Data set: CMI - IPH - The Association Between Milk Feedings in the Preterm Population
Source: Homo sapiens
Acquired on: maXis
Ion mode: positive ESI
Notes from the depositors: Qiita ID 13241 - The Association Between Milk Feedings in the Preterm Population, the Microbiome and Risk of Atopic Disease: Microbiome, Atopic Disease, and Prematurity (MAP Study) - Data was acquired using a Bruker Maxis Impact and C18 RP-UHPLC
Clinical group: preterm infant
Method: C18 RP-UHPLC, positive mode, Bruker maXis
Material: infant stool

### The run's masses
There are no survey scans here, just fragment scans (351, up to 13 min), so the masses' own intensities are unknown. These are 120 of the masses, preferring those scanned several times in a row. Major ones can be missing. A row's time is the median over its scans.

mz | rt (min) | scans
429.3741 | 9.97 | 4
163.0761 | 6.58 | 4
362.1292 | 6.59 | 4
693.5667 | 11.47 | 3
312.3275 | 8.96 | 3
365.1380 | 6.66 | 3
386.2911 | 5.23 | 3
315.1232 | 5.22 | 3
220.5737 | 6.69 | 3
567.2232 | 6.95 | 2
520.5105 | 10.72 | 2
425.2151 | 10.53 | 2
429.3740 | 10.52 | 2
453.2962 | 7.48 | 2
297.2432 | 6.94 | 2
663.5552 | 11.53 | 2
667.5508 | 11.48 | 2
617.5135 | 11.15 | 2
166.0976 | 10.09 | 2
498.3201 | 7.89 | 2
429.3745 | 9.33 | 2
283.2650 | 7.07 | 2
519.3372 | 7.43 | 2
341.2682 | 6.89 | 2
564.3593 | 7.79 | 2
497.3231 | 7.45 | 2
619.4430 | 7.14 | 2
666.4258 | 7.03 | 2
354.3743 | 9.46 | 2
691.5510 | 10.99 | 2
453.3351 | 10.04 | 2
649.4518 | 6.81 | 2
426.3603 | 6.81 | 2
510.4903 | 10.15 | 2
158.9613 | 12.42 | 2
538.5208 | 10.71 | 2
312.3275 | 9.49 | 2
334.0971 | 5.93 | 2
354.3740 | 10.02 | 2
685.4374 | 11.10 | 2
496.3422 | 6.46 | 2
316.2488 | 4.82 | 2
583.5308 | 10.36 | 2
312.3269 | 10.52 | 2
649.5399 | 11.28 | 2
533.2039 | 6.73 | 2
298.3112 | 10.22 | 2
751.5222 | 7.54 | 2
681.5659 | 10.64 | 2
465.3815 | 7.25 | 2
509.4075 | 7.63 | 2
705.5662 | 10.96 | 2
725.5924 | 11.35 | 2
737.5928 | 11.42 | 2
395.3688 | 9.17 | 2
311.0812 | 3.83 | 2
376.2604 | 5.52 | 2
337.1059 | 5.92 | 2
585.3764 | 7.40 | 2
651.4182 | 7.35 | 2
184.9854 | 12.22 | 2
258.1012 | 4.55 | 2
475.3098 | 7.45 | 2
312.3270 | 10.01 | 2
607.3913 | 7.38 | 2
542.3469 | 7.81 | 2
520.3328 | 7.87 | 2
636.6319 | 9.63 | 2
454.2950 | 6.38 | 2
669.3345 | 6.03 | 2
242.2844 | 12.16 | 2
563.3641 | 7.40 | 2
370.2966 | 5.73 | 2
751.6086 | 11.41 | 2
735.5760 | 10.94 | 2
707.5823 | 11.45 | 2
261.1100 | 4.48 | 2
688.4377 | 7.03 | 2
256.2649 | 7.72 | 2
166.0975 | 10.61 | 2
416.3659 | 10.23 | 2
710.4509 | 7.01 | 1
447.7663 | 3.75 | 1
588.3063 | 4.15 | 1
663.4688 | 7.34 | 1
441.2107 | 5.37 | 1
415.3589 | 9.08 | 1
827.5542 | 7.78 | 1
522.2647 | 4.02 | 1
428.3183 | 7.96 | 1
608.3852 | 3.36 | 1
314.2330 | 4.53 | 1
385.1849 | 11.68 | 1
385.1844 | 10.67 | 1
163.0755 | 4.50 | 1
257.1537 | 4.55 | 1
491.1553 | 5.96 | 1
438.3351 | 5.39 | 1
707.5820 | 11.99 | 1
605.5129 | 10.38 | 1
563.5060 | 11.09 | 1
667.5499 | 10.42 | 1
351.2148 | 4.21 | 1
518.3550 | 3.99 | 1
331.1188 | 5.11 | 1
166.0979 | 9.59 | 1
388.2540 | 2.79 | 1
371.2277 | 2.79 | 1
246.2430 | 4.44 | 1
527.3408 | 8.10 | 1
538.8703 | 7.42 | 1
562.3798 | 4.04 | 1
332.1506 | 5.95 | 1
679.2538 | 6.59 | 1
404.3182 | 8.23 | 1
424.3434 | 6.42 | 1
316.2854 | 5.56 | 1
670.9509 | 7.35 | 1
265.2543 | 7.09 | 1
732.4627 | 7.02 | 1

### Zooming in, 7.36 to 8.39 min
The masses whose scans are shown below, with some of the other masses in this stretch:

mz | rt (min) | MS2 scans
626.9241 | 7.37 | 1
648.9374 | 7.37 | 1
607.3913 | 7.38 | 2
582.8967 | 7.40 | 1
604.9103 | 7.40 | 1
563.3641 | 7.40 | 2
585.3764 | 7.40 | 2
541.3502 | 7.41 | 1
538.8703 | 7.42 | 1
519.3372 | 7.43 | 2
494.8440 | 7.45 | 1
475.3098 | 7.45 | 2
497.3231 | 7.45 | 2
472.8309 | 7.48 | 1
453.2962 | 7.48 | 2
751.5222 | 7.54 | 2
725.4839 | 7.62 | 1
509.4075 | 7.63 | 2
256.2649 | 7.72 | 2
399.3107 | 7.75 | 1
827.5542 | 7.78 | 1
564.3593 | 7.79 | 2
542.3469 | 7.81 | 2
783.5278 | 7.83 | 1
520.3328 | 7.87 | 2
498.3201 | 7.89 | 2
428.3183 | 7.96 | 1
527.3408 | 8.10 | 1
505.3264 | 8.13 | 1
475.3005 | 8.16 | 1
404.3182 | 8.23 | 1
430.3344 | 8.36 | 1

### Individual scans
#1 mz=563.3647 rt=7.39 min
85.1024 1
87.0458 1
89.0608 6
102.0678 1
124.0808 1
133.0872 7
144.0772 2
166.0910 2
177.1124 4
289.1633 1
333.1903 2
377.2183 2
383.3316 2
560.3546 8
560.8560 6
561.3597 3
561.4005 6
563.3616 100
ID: Low-mass fragments fit 89.0608 C4H9O2+, 85.1024 C6H13+. Formula: undetermined. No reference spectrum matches.

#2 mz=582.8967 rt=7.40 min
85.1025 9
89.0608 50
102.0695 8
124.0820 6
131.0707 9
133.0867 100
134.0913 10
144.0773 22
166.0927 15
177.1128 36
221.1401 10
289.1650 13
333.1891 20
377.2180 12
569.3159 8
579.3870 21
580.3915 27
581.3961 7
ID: Low-mass fragments fit 89.0608 C4H9O2+, 85.1025 C6H13+. Formula: undetermined. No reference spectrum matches.

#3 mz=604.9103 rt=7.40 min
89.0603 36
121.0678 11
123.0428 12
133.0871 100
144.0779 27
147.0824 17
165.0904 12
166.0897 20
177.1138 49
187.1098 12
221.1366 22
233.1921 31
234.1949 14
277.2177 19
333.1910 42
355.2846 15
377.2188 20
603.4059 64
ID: Low-mass fragments fit 133.0871 C6H13O3+, 89.0603 C4H9O2+. Formula: undetermined. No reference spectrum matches.

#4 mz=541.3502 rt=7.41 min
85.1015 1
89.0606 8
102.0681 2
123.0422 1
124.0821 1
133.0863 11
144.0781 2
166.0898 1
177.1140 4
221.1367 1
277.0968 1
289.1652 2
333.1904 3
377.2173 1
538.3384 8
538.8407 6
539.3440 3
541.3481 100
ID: Low-mass fragments fit 89.0606 C4H9O2+, 85.1015 C6H13+. Formula: undetermined. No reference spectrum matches.

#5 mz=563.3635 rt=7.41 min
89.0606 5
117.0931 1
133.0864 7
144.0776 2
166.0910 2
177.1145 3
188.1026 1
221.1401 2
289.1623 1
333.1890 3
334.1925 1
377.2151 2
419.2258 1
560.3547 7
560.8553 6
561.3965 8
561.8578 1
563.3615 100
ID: Low-mass fragments fit 89.0606 C4H9O2+. Formula: undetermined. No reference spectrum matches.

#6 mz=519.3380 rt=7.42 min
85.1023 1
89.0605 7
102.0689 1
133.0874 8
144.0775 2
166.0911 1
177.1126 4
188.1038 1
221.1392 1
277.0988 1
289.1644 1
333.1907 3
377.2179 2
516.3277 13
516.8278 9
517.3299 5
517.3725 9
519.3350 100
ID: Low-mass fragments fit 89.0605 C4H9O2+, 85.1023 C6H13+. Formula: undetermined. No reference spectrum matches.

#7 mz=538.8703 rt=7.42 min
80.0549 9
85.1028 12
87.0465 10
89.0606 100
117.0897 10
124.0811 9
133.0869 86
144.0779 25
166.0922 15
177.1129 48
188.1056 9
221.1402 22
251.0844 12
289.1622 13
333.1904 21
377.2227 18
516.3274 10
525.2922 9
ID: Low-mass fragments fit 133.0869 C6H13O3+, 89.0606 C4H9O2+. Formula: undetermined. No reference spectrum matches.

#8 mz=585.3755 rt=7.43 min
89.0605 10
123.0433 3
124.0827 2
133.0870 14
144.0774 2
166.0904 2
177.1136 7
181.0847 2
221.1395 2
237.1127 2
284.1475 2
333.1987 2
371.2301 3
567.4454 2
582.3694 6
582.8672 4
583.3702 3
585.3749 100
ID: Low-mass fragments fit 133.0870 C6H13O3+, 89.0605 C4H9O2+. Formula: undetermined. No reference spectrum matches.

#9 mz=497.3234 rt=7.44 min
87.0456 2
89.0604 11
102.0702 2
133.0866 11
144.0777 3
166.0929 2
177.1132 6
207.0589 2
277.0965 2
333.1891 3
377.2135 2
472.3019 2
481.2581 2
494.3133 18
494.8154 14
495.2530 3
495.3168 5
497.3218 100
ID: Low-mass fragments fit 89.0604 C4H9O2+. Formula: undetermined. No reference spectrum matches.

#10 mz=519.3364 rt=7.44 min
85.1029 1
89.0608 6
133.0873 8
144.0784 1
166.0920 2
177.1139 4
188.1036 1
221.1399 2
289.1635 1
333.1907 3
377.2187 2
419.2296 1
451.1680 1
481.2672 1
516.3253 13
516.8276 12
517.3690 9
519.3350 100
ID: Low-mass fragments fit 89.0608 C4H9O2+. Formula: undetermined. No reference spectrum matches.

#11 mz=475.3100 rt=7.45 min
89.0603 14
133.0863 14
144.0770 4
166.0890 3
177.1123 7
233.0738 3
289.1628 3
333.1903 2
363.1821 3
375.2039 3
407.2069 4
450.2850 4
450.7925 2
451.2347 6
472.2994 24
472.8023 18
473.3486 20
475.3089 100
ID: Low-mass fragments fit 89.0603 C4H9O2+. Formula: undetermined. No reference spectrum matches.

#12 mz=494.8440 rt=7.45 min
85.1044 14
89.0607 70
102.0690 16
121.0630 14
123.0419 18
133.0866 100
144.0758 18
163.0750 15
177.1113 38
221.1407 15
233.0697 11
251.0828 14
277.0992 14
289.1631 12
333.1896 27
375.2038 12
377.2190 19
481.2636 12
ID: Low-mass fragments fit 89.0607 C4H9O2+. Formula: undetermined. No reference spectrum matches.

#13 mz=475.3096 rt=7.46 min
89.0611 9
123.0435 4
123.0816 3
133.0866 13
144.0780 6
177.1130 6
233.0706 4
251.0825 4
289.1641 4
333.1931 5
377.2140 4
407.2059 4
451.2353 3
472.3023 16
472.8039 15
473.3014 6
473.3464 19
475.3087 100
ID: Low-mass fragments fit 123.0816 C8H11O+, 89.0611 C4H9O2+. Formula: undetermined. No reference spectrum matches.

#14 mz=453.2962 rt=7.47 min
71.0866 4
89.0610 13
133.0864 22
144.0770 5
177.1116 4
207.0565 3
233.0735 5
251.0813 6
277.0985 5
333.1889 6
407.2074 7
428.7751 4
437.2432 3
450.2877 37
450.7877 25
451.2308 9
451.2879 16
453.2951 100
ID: Low-mass fragments fit 89.0610 C4H9O2+, 71.0866 C5H11+. Formula: undetermined. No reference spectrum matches.

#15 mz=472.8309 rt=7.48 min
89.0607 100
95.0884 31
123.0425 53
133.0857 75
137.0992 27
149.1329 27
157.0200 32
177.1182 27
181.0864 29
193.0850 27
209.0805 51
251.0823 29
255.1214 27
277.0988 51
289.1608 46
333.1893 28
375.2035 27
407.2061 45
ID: Low-mass fragments fit 149.1329 C11H17+, 89.0607 C4H9O2+. Formula: undetermined. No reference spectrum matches.

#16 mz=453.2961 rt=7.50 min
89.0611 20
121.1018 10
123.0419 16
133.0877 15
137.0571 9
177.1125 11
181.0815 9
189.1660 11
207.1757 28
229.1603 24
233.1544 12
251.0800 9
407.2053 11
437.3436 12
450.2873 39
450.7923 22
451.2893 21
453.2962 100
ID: Low-mass fragments fit 121.1018 C9H13+, 89.0611 C4H9O2+. Formula: undetermined. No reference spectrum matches.

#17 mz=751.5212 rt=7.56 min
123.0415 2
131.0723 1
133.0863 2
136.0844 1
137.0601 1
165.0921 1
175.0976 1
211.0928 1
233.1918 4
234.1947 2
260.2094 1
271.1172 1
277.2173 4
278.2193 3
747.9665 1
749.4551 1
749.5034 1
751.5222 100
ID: Formula: undetermined. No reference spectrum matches.

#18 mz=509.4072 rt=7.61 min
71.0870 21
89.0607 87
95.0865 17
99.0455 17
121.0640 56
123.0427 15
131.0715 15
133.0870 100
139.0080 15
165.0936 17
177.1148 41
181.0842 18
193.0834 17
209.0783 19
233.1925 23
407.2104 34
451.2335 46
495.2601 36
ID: Ion formula probably C27H57O8+.

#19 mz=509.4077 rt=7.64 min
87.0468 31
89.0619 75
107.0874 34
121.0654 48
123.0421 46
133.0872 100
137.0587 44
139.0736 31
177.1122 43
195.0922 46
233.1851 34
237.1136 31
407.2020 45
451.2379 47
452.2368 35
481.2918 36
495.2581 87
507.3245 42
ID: Ion formula probably C27H57O8+. Some main peaks are unassigned, so the spectrum may be mixed.

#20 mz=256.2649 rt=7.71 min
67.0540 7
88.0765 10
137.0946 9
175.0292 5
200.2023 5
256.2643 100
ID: Likely formula C16H33NO ([M+H]+, ion C16H34NO+).
Peak formulas, by exact mass: 256.2643 precursor; 200.2023 C12H26NO+ (C4H8 lost); 88.0765 C4H10NO+; 67.0540 C5H7+

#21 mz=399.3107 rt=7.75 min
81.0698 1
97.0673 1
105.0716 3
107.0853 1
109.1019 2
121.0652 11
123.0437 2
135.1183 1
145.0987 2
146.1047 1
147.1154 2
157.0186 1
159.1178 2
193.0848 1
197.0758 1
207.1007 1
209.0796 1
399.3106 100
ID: Low-mass fragments fit 159.1178 C12H15+, 135.1183 C10H15+, 109.1019 C8H13+, 81.0698 C6H9+. Formula: undetermined. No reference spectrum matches.

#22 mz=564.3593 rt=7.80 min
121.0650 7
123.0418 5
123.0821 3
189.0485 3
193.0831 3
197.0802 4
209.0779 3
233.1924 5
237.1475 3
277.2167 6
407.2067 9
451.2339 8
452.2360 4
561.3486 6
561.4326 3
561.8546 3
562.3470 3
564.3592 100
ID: Low-mass fragments fit 123.0821 C8H11O+. Formula: undetermined. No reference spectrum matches.

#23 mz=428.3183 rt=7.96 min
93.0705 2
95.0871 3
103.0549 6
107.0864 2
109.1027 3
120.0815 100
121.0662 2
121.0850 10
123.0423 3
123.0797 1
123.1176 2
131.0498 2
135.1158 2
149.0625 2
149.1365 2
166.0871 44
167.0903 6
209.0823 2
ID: A weak lead: FA 18:2 amide of phenylalanine, C27H41NO3, [M+H]+.
Peak formulas, by exact mass: 166.0871 C9H12NO2+; 120.0815 C8H10N+; 103.0549 C8H7+

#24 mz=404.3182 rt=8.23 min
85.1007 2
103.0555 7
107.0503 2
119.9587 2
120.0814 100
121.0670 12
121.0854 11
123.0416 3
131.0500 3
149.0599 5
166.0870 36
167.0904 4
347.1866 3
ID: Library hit: Phe-C16:0; C25H41NO3; [M+H]+; C(CCCCCCCCCCC)CCCC(=O)NC(Cc1ccccc1)C(=O)O. Ambiguous: PABA-C18:0 fits too.
Peak formulas, by exact mass: 166.0870 C9H12NO2+; 149.0599 C9H9O2+; 131.0500 C9H7O+; 120.0814 C8H10N+; 107.0503 C7H7O+; 103.0555 C8H7+; 85.1007 C6H13+

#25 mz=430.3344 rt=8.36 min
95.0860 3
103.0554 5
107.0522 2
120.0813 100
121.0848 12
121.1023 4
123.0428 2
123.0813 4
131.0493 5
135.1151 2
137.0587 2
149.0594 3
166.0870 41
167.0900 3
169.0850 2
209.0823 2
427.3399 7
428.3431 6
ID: Likely formula C27H43NO3 ([M+H]+, ion C27H44NO3+). Likely class: Carboxylic acids and derivatives.
Peak formulas, by exact mass: 166.0870 C9H12NO2+; 131.0493 C9H7O+; 120.0813 C8H10N+; 103.0554 C8H7+

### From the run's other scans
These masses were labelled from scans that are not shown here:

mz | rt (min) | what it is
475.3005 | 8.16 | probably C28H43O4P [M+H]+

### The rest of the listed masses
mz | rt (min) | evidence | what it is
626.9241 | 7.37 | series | likely an ethoxylated polymer, one of a series 44.026 Da apart in neutral mass
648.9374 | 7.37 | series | likely an ethoxylated polymer, one of a series 44.026 Da apart in neutral mass
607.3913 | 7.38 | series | likely an ethoxylated polymer, one of a series 44.026 Da apart in neutral mass
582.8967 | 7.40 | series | likely an ethoxylated polymer, one of a series 44.026 Da apart in neutral mass
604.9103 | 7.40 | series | likely an ethoxylated polymer, one of a series 44.026 Da apart in neutral mass
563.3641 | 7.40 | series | likely an ethoxylated polymer, one of a series 44.026 Da apart in neutral mass
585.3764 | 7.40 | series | likely an ethoxylated polymer, one of a series 44.026 Da apart in neutral mass
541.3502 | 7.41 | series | likely an ethoxylated polymer, one of a series 44.026 Da apart in neutral mass
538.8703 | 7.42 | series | likely an ethoxylated polymer, one of a series 44.026 Da apart in neutral mass
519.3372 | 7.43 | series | likely an ethoxylated polymer, one of a series 44.026 Da apart in neutral mass
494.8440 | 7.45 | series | likely an ethoxylated polymer, one of a series 44.026 Da apart in neutral mass
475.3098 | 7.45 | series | likely an ethoxylated polymer, one of a series 44.026 Da apart in neutral mass
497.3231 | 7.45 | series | likely an ethoxylated polymer, one of a series 44.026 Da apart in neutral mass
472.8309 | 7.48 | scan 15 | unknown
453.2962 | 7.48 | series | likely an ethoxylated polymer, one of a series 44.026 Da apart in neutral mass
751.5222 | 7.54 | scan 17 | unknown
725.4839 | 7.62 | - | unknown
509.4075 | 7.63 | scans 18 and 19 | tentatively C27H57O8+
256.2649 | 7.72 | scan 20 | probably C16H33NO [M+H]+
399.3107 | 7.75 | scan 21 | unknown
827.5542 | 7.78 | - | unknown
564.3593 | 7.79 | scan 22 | unknown
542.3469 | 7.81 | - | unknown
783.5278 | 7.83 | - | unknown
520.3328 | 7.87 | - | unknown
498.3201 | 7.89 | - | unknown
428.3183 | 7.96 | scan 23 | tentatively FA 18:2 amide of phenylalanine, C27H41NO3 [M+H]+
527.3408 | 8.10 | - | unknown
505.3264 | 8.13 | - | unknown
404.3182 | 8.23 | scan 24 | putatively Phe-C16:0 or an isomer, C25H41NO3 [M+H]+
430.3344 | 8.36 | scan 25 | probably C27H43NO3 [M+H]+